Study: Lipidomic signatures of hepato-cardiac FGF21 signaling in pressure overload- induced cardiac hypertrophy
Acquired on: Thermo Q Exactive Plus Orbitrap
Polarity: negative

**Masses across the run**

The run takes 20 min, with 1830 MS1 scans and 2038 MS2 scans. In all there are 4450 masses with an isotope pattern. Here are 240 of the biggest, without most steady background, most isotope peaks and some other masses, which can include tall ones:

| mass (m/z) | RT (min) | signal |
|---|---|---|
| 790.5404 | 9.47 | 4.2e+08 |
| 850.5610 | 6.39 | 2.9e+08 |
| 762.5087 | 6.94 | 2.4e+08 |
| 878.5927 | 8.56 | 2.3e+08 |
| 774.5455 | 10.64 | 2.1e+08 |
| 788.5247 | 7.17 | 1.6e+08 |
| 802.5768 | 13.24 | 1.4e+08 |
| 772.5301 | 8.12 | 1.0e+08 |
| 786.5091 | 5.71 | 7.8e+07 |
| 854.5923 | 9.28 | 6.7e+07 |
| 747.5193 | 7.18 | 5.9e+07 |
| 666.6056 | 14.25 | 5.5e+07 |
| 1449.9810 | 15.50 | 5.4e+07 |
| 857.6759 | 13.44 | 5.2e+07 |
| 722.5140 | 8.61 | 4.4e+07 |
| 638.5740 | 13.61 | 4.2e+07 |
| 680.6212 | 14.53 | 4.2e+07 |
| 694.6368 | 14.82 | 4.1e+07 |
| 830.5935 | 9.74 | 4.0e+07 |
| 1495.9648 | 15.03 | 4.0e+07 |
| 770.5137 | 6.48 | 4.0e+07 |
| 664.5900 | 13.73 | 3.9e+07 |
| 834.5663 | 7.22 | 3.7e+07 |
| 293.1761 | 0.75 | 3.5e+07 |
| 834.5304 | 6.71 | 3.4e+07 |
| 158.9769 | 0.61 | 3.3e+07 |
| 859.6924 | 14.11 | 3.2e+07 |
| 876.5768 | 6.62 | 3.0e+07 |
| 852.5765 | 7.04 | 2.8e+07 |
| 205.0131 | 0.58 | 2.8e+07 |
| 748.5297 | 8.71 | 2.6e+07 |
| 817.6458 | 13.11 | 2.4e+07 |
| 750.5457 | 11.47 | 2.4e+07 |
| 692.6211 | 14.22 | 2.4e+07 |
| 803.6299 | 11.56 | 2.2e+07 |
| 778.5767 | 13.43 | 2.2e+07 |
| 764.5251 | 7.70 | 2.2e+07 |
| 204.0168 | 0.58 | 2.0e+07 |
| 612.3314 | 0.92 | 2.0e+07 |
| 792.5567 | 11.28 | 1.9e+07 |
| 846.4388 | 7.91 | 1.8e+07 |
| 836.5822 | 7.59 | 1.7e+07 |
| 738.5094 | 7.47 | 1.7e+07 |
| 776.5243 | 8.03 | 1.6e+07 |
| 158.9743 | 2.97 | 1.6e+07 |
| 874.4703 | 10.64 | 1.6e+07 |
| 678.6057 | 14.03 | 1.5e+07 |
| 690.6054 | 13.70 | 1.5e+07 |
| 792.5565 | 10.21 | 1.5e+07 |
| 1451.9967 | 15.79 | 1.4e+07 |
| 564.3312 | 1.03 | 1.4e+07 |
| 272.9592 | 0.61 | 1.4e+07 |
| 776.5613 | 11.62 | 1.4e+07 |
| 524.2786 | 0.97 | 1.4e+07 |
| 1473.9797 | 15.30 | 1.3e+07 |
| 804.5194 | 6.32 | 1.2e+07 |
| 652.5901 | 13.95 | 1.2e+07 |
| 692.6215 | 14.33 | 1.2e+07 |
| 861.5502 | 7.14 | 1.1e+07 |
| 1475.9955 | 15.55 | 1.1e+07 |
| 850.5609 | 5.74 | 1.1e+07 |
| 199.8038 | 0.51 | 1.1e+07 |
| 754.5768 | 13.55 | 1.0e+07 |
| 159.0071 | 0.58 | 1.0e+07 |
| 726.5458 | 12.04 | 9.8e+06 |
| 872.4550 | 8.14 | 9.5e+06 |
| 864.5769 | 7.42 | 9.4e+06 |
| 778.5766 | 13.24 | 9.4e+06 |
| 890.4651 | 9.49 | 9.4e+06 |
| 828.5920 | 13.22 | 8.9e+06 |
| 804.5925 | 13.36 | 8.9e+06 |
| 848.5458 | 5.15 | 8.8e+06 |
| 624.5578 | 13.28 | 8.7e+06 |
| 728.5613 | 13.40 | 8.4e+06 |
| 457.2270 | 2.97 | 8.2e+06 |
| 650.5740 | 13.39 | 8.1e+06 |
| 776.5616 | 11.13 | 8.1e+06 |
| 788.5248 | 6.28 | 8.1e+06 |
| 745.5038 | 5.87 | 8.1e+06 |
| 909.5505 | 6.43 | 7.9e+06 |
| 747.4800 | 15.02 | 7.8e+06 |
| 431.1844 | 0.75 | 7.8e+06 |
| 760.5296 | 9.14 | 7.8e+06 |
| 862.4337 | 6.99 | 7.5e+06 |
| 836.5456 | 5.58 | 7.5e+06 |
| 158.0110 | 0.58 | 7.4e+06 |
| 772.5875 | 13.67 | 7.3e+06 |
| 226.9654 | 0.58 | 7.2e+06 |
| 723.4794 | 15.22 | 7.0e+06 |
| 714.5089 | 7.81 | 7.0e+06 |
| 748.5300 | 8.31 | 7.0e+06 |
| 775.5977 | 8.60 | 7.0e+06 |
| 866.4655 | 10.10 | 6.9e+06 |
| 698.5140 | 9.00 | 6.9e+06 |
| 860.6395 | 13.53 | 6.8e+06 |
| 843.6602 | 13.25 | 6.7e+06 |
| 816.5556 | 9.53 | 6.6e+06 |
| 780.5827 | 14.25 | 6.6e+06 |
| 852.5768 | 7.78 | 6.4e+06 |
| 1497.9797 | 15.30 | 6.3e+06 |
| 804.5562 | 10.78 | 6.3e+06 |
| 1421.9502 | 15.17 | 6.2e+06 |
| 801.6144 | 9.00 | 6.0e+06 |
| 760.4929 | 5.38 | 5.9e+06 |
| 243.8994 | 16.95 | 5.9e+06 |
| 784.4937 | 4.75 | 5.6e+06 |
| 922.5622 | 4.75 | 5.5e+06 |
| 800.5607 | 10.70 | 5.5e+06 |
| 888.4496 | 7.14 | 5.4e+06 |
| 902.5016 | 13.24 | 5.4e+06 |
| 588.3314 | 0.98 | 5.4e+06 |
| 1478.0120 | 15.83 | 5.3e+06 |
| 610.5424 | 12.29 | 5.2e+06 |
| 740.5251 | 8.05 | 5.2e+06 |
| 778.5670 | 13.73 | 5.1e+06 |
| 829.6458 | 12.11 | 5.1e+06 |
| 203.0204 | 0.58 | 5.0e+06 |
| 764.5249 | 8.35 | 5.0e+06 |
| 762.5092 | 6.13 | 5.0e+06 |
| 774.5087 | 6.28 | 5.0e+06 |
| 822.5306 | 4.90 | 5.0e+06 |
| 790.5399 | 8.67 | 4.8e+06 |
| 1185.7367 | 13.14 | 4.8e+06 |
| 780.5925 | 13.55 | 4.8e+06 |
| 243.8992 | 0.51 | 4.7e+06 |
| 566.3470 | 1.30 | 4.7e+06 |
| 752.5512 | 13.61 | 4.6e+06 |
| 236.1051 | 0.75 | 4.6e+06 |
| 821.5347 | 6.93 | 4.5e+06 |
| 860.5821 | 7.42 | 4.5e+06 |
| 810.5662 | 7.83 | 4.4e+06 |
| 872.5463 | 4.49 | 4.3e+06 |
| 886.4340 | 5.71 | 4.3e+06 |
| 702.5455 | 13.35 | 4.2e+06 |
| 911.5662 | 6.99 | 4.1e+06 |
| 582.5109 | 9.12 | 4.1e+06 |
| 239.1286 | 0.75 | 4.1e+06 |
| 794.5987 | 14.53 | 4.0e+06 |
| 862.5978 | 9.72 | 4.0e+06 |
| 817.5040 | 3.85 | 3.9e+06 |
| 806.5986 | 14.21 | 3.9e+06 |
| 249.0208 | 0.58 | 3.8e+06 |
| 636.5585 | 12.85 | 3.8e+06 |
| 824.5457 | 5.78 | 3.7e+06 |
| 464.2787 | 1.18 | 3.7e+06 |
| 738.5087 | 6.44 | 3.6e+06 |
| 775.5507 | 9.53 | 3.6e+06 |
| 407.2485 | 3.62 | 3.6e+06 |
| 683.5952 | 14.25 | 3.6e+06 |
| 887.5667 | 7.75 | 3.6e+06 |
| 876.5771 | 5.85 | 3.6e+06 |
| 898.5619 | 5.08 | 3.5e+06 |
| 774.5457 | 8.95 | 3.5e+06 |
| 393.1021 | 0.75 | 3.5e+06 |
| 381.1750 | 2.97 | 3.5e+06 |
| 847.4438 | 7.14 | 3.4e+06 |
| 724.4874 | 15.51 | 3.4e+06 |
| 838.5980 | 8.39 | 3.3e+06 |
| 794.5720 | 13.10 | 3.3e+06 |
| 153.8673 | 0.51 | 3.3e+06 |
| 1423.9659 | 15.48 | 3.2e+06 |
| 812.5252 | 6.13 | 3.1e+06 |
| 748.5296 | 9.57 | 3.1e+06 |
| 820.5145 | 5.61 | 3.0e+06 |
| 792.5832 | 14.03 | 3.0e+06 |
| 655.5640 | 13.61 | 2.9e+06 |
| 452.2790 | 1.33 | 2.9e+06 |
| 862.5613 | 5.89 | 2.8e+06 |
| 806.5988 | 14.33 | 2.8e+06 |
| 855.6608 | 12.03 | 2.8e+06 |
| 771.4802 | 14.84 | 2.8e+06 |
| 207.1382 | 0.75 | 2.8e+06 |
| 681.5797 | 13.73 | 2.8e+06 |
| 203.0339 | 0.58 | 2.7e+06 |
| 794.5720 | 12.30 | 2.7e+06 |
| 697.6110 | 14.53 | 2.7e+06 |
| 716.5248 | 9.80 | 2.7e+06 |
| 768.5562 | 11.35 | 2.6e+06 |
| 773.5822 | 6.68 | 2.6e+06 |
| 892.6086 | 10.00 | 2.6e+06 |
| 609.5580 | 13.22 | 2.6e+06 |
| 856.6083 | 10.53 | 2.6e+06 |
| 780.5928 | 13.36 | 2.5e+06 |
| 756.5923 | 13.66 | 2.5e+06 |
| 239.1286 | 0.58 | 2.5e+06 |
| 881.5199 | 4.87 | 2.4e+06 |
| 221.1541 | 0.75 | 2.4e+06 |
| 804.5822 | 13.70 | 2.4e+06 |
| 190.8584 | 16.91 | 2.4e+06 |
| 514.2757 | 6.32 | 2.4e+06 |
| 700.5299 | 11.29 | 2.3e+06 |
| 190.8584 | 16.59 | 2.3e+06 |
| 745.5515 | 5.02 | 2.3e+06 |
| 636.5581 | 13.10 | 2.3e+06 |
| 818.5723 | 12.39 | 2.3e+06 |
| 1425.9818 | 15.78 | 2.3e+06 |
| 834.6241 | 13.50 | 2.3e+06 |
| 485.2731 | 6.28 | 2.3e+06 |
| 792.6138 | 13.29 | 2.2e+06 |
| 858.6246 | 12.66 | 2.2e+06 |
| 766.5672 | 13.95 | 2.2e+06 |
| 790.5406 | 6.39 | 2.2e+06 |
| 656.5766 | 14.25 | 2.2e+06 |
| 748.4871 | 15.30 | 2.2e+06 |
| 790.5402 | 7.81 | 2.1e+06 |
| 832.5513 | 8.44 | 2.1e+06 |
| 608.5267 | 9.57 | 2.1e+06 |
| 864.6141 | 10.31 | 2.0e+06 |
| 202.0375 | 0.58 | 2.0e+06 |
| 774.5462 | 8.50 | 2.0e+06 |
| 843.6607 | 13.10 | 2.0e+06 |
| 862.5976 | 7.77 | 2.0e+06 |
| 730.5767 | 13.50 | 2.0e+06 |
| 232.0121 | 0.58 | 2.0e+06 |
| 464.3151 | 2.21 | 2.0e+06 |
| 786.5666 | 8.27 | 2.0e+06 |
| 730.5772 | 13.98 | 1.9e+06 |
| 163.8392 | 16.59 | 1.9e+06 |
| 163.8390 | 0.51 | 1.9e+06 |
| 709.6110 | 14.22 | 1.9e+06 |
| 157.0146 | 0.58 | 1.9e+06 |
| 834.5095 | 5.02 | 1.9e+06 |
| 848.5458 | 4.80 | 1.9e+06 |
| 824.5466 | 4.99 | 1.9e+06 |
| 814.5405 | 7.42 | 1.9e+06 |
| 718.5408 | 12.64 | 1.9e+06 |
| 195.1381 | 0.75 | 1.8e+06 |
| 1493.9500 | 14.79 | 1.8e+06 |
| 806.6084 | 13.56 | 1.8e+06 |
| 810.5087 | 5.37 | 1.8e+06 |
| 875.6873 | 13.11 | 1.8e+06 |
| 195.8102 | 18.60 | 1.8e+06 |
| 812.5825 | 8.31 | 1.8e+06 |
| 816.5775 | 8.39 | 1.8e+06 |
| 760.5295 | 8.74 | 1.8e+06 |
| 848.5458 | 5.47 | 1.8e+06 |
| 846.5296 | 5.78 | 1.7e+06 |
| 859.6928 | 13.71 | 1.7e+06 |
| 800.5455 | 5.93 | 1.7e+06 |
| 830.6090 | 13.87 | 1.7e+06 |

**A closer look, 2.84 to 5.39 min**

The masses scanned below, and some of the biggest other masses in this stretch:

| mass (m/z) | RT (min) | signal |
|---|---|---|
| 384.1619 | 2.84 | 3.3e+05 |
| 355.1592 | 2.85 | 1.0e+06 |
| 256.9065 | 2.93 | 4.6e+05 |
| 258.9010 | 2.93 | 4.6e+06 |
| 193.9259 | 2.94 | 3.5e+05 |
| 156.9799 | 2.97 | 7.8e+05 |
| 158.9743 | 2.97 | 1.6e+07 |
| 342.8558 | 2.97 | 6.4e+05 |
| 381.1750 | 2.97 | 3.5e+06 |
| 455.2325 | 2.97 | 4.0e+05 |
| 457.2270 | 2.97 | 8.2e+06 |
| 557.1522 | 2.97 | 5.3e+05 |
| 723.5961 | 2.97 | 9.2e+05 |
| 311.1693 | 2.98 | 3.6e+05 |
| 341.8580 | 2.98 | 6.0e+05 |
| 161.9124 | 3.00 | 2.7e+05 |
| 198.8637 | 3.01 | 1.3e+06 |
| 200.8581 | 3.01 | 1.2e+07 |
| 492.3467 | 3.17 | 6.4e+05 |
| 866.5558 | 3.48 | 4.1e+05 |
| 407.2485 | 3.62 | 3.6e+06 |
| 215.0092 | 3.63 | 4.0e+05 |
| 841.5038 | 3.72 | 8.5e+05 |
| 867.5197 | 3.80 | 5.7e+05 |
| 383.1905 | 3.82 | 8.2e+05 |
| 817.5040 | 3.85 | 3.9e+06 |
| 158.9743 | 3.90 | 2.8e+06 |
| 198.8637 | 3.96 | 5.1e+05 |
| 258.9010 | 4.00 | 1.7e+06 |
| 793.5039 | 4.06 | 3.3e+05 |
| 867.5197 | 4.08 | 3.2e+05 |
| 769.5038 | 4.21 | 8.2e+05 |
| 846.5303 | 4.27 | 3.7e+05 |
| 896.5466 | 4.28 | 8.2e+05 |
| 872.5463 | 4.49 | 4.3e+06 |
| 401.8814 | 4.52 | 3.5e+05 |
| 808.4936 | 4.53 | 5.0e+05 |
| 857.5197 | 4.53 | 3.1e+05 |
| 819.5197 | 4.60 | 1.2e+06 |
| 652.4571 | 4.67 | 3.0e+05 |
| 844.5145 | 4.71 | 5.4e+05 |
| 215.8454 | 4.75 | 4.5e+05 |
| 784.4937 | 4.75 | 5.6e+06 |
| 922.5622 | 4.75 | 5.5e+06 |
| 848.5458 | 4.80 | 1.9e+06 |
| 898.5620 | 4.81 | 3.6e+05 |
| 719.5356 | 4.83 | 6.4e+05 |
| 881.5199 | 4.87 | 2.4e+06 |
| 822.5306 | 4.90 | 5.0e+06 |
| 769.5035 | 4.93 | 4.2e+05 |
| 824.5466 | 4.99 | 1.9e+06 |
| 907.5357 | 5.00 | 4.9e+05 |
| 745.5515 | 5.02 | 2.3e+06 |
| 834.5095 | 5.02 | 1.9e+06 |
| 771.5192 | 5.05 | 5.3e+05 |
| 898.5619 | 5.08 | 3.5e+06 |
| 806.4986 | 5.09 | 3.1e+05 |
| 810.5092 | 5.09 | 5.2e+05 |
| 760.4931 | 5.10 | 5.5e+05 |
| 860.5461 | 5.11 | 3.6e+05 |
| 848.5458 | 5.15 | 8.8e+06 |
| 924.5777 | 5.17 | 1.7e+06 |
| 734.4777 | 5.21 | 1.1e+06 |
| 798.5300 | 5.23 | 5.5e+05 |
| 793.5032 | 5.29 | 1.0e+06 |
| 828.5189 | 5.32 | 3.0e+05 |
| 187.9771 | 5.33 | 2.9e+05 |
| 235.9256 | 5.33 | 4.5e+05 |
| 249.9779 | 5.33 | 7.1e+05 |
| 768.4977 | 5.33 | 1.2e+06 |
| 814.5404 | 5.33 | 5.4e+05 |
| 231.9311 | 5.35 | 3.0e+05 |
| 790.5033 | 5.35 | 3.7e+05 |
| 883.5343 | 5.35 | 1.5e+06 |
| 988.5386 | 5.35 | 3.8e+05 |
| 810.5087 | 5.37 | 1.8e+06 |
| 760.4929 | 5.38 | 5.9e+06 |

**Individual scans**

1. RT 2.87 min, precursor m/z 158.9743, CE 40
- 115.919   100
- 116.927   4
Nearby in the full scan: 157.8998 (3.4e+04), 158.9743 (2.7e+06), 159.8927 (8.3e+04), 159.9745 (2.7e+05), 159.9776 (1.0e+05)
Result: Likely inorganic or metal-containing ion. Confidence 0.80.

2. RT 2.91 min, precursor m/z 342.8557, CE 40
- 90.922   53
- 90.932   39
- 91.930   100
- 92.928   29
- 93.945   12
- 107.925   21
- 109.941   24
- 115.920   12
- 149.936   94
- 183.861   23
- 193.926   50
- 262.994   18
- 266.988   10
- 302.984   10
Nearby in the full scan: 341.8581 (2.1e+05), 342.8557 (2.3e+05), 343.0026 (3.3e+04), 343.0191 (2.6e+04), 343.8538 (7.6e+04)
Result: Likely inorganic or metal-containing ion. Confidence 0.80.

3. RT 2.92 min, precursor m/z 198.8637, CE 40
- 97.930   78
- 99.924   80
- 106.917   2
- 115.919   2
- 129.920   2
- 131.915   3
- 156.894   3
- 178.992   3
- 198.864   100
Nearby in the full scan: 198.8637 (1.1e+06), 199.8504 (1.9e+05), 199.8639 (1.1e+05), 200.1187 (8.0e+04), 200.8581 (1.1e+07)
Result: Likely inorganic or metal-containing ion. Confidence 0.80.

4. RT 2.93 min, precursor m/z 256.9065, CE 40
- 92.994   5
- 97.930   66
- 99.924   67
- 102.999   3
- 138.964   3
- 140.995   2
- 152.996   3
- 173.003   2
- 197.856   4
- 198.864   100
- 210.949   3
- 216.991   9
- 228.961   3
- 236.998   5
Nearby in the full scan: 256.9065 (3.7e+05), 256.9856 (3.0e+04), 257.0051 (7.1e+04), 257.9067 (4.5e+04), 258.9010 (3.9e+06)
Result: Likely inorganic or metal-containing ion. Confidence 0.80.

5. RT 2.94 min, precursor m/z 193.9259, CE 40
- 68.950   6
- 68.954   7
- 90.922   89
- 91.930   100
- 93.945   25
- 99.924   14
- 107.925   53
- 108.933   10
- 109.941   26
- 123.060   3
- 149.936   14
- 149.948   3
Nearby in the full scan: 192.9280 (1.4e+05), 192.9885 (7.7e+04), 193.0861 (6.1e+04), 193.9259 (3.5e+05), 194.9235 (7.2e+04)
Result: Likely inorganic or metal-containing ion. Confidence 0.80.

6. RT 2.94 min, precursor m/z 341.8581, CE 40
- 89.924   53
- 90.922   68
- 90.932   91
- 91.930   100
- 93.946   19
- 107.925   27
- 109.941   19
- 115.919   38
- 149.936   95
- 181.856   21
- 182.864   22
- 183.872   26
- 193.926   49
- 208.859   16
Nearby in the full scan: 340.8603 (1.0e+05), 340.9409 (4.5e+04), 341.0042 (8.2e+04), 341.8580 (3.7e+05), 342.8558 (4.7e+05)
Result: Likely inorganic or metal-containing ion. Confidence 0.80.

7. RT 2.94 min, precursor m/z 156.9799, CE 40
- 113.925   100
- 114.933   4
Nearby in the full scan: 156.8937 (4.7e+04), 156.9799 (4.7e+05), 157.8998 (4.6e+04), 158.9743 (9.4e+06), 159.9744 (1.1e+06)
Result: Likely inorganic or metal-containing ion. A better scan would help confirm this. Confidence 0.77.

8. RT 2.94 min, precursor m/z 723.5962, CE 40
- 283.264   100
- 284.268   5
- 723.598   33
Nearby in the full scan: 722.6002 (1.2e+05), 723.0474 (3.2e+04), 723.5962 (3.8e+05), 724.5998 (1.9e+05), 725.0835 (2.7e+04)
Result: Formula candidates: C47H79O5-, score 0.17.

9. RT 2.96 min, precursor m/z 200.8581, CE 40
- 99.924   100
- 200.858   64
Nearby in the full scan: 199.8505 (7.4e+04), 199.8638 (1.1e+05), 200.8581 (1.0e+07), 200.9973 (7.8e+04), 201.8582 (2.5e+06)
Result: Likely inorganic or metal-containing ion. Confidence 0.80.

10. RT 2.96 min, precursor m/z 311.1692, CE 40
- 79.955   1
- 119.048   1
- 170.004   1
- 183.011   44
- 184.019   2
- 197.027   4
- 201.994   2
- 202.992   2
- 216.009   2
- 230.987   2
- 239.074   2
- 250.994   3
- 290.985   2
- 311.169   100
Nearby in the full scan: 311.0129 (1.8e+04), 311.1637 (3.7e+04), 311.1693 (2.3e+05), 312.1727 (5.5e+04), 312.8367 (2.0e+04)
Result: Ion formula probably C17H27O3S-. The call may need more than this one scan. Confidence 0.82.
Peaks: 183.011 = C8H7O3S-; 197.027 = C9H9O3S-; 311.169 = precursor
Possible structures for C17H28O3S [M-H]- (probability): 0.09 4-undecan-3-ylbenzenesulfonic acid, CCCCCCCCC(CC)c1ccc(S(=O)(=O)O)cc1; 0.08 4-undecan-6-ylbenzenesulfonic acid, CCCCCC(CCCCC)c1ccc(S(=O)(=O)O)cc1; 0.05 C11-LAS, CCCCCCC(CCCC)c1ccc(S(=O)(=O)O)cc1; 0.05 4-undecan-2-ylbenzenesulfonic acid, CCCCCCCCCC(C)c1ccc(S(=O)(=O)O)cc1; 0.73 other

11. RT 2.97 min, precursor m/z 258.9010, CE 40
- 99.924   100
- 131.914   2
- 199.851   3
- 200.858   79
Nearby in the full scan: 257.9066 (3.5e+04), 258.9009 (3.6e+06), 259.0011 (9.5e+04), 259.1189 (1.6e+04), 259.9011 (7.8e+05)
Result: Likely inorganic or metal-containing ion. Confidence 0.80.

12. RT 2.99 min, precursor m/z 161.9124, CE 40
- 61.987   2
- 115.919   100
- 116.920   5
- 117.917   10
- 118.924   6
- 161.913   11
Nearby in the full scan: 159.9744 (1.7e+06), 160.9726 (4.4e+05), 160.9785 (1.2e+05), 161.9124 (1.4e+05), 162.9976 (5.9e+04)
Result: Likely inorganic or metal-containing ion. Confidence 0.80.

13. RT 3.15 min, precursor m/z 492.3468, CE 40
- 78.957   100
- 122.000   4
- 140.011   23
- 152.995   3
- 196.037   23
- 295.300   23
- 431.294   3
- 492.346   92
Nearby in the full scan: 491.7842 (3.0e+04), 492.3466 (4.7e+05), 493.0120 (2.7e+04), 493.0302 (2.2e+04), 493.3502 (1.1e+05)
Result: Ion formula C25H51NO6P-; adduct and structure open.

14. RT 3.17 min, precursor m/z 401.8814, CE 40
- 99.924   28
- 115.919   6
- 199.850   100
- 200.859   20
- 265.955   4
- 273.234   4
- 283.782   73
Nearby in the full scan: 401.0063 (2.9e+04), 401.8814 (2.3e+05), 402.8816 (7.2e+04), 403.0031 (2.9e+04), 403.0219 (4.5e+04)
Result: Likely inorganic or metal-containing ion. Confidence 0.80.

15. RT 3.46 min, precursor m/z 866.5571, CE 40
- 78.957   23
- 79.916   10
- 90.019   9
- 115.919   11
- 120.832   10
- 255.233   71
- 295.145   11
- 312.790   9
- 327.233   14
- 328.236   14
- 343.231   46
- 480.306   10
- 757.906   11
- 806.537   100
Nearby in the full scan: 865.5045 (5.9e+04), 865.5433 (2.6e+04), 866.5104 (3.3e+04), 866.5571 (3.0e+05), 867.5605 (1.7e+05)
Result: Ion formula C47H81NO11P-; adduct and structure open.

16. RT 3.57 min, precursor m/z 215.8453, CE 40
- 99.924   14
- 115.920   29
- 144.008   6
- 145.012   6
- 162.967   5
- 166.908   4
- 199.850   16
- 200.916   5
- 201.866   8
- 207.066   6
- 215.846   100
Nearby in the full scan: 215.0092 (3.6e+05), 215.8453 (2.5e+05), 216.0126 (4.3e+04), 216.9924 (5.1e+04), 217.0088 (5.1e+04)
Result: Likely inorganic or metal-containing ion. Confidence 0.80.

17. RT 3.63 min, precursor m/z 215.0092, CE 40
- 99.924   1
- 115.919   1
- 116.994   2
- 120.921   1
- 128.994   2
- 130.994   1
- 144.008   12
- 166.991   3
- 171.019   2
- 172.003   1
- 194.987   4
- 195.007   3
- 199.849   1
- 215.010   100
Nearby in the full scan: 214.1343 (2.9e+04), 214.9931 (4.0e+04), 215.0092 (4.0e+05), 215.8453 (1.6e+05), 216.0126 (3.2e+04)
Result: Likely metal adduct ion. Confidence 0.53.

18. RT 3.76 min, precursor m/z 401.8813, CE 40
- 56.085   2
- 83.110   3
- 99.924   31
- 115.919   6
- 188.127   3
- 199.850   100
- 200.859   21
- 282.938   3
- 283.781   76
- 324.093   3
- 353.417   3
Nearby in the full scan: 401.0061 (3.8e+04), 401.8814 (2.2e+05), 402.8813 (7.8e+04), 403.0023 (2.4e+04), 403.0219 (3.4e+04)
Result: Likely inorganic or metal-containing ion. Confidence 0.80.

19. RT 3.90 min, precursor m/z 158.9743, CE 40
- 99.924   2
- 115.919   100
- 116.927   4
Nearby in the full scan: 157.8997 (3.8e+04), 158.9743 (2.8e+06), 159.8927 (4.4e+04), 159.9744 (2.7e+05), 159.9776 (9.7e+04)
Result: Likely inorganic or metal-containing ion. Confidence 0.80.

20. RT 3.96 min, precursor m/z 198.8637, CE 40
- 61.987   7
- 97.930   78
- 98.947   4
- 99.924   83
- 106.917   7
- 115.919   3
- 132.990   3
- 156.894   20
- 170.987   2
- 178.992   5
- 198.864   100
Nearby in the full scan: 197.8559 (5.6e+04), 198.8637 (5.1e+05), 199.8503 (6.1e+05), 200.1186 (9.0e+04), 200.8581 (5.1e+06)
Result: Likely inorganic or metal-containing ion. Confidence 0.80.

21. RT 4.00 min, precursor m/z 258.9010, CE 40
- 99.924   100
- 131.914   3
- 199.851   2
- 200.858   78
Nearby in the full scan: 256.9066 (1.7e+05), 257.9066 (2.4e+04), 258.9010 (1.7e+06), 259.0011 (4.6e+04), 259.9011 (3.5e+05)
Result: Likely inorganic or metal-containing ion. Confidence 0.80.

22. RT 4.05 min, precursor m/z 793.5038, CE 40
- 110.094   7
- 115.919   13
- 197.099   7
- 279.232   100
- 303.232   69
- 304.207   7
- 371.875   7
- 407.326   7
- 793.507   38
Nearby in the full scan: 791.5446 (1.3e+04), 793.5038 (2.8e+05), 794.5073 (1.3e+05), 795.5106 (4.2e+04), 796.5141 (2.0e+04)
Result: Ion formula probably C44H74O10P-. Confidence 0.89. Likely class: Glycerophospholipids.
Peaks: 279.232 = C18H31O2-; 303.232 = C20H31O2-; 793.507 = precursor

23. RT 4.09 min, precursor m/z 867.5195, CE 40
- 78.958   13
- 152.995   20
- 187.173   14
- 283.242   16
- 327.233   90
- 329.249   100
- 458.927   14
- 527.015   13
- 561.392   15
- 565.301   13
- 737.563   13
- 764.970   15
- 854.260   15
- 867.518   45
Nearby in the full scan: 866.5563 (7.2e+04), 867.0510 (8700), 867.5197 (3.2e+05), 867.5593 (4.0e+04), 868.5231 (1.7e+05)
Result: Lipid: PG 22:5_22:6 (C50H77O10P, [M-H]-).
Peaks: 152.995 = C3H6O5P-; 327.233 = C22H31O2-; 329.249 = C22H33O2-; 561.392 = C30H58O7P-; 867.518 = precursor

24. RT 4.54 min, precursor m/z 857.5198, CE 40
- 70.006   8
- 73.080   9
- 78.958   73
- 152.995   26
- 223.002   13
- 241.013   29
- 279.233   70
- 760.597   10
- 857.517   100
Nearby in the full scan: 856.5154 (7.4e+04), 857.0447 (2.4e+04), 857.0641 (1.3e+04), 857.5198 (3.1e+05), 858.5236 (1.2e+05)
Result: Ion formula C45H78O13P-; adduct and structure open. Confidence 0.99.
Peaks: 152.995 = C3H6O5P-; 223.002 = C6H8O7P-; 279.233 = C18H31O2-; 857.517 = precursor

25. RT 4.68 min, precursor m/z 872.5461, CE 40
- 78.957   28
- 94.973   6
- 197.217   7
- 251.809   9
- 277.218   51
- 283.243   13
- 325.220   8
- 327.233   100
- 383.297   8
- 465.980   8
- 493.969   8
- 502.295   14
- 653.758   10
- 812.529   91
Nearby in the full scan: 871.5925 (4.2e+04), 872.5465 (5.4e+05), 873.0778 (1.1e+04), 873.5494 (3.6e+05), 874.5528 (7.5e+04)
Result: Ion C49H79NO10P-, likely [M+HCOO]- of C48H78NO8P; structure open. Confidence 0.97.
Peaks: 283.243 = C21H31-; 327.233 = C22H31O2-; 502.295 = C32H40NO4-

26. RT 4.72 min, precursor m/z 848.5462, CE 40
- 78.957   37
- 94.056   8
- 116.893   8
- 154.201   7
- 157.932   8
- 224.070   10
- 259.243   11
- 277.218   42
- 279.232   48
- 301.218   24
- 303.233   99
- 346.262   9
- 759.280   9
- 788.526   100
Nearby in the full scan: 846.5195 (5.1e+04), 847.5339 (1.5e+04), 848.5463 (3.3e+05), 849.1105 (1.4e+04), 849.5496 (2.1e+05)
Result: PC 38:7, C46H78NO8P, [M+HCOO]-; phosphatidylcholine by its class-specific fragments.
Peaks: 259.243 = C19H31-; 277.218 = C18H29O2-; 279.232 = C18H31O2-; 303.233 = C20H31O2-

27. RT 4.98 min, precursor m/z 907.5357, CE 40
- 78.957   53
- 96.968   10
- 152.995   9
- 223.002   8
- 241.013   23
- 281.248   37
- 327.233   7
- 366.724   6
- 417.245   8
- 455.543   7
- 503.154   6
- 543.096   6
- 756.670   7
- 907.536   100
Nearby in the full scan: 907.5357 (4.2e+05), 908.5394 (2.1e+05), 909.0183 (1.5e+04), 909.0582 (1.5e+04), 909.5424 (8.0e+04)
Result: Level 3: PI 18:1_22:6 | C49H81O13P | [M-H]-.
Peaks: 152.995 = C3H6O5P-; 223.002 = C6H8O7P-; 281.248 = C18H33O2-; 327.233 = C22H31O2-; 907.536 = precursor

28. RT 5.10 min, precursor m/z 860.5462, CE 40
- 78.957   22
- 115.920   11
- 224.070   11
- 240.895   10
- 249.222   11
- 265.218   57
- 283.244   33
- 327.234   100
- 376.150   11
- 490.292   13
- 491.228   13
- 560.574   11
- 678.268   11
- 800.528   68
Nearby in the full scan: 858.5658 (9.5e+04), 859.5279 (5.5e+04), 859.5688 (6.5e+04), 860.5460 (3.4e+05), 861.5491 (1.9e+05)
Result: Ion formula probably C48H79NO10P-.
Peaks: 224.070 = C7H15NO5P-; 249.222 = C17H29O-; 265.218 = C17H29O2-

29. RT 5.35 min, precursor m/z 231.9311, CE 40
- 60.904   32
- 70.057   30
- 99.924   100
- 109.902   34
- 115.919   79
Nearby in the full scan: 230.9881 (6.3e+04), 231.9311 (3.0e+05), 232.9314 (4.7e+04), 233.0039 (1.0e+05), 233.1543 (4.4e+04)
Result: Likely inorganic or metal-containing ion. Confidence 0.65.

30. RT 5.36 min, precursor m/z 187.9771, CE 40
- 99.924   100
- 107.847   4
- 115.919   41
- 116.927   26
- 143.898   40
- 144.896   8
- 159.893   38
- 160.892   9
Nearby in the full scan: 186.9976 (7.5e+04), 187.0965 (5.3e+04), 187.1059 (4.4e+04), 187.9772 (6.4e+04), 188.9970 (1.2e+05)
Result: Likely inorganic or metal-containing ion. Confidence 0.80.

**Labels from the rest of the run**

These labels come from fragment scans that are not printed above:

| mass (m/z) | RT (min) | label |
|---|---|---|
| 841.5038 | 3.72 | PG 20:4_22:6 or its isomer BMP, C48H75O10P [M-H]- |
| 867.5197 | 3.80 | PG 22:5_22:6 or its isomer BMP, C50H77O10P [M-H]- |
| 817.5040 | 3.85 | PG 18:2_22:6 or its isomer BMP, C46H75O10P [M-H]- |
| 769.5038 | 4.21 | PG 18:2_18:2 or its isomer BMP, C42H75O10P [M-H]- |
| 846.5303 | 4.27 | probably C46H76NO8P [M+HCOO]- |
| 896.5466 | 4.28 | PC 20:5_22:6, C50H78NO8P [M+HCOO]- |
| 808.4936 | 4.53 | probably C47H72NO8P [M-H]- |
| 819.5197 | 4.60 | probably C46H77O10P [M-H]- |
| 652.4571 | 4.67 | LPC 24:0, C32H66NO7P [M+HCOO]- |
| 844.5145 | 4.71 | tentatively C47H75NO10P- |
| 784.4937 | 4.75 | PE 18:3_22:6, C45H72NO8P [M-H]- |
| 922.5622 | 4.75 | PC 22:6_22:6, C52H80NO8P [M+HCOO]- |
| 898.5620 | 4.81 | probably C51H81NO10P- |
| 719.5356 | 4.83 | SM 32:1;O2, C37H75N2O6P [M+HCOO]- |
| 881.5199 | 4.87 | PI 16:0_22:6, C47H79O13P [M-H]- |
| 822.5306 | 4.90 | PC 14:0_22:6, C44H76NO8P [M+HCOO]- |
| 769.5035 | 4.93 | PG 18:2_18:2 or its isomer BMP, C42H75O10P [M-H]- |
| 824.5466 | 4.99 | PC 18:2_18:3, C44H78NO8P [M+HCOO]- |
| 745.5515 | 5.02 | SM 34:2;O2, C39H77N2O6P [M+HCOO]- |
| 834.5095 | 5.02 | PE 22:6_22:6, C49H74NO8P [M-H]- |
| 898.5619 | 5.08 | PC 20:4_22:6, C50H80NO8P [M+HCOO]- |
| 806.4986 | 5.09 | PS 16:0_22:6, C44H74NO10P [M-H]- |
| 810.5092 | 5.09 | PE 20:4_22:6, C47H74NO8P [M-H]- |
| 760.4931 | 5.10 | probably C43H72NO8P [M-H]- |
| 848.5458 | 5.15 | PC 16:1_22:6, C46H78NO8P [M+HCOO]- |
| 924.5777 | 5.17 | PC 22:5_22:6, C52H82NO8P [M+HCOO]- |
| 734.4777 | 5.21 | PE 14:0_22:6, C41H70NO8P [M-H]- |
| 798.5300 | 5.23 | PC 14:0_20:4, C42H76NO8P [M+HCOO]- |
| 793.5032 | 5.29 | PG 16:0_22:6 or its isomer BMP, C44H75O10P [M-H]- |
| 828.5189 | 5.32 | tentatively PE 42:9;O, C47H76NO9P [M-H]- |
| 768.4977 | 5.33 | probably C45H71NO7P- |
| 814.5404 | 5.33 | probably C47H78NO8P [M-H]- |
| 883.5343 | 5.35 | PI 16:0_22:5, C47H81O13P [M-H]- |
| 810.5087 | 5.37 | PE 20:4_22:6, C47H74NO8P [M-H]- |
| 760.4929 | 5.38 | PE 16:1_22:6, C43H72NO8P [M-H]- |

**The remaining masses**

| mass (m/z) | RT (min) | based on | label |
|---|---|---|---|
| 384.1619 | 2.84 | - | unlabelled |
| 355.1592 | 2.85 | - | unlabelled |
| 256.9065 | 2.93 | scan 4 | probably an inorganic or metal-containing ion |
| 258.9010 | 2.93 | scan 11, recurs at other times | probably an inorganic or metal-containing ion (perhaps background, or a peak's tail) |
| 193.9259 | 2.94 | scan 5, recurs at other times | probably an inorganic or metal-containing ion (perhaps background, or a peak's tail) |
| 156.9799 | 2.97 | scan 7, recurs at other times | probably an inorganic or metal-containing ion (perhaps background, or a peak's tail) |
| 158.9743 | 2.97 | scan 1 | probably an inorganic or metal-containing ion |
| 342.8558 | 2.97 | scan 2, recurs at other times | probably an inorganic or metal-containing ion (perhaps background, or a peak's tail) |
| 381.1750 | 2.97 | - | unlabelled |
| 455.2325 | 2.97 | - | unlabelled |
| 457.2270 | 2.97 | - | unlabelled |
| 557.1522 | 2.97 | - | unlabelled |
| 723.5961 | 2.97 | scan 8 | unlabelled |
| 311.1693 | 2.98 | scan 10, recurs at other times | tentatively C17H27O3S- (perhaps background, or a peak's tail) |
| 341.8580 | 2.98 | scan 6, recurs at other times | probably an inorganic or metal-containing ion (perhaps background, or a peak's tail) |
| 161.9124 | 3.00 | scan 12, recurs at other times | probably an inorganic or metal-containing ion (perhaps background, or a peak's tail) |
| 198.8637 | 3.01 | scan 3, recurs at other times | probably an inorganic or metal-containing ion (perhaps background, or a peak's tail) |
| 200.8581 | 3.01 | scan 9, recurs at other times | probably an inorganic or metal-containing ion (perhaps background, or a peak's tail) |
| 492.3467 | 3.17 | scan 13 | probably C25H51NO6P- |
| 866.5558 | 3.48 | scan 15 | probably C47H81NO11P- |
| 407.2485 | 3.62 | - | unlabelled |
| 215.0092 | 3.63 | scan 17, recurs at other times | probably a metal adduct ion (perhaps background, or a peak's tail) |
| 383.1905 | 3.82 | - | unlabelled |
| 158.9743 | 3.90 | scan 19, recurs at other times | probably an inorganic or metal-containing ion (perhaps background, or a peak's tail) |
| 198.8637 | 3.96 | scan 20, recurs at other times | probably an inorganic or metal-containing ion (perhaps background, or a peak's tail) |
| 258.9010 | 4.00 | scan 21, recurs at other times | probably an inorganic or metal-containing ion (perhaps background, or a peak's tail) |
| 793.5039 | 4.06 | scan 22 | tentatively C44H74O10P- |
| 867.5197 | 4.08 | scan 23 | PG 22:5_22:6 or its isomer BMP, C50H77O10P [M-H]- |
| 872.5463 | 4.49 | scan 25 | probably C48H78NO8P [M+HCOO]- |
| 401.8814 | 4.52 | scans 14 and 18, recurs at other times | probably an inorganic or metal-containing ion (perhaps background, or a peak's tail) |
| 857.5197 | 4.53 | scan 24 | C45H78O13P- |
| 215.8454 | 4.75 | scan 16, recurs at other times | probably an inorganic or metal-containing ion (perhaps background, or a peak's tail) |
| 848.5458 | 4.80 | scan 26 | PC 38:7, C46H78NO8P [M+HCOO]- |
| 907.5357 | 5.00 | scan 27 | PI 18:1_22:6, C49H81O13P [M-H]- |
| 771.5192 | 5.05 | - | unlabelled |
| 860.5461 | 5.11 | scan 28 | tentatively C48H79NO10P- |
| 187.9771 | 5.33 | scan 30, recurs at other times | probably an inorganic or metal-containing ion (perhaps background, or a peak's tail) |
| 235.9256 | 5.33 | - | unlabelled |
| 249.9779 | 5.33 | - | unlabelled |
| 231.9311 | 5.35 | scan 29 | probably an inorganic or metal-containing ion |
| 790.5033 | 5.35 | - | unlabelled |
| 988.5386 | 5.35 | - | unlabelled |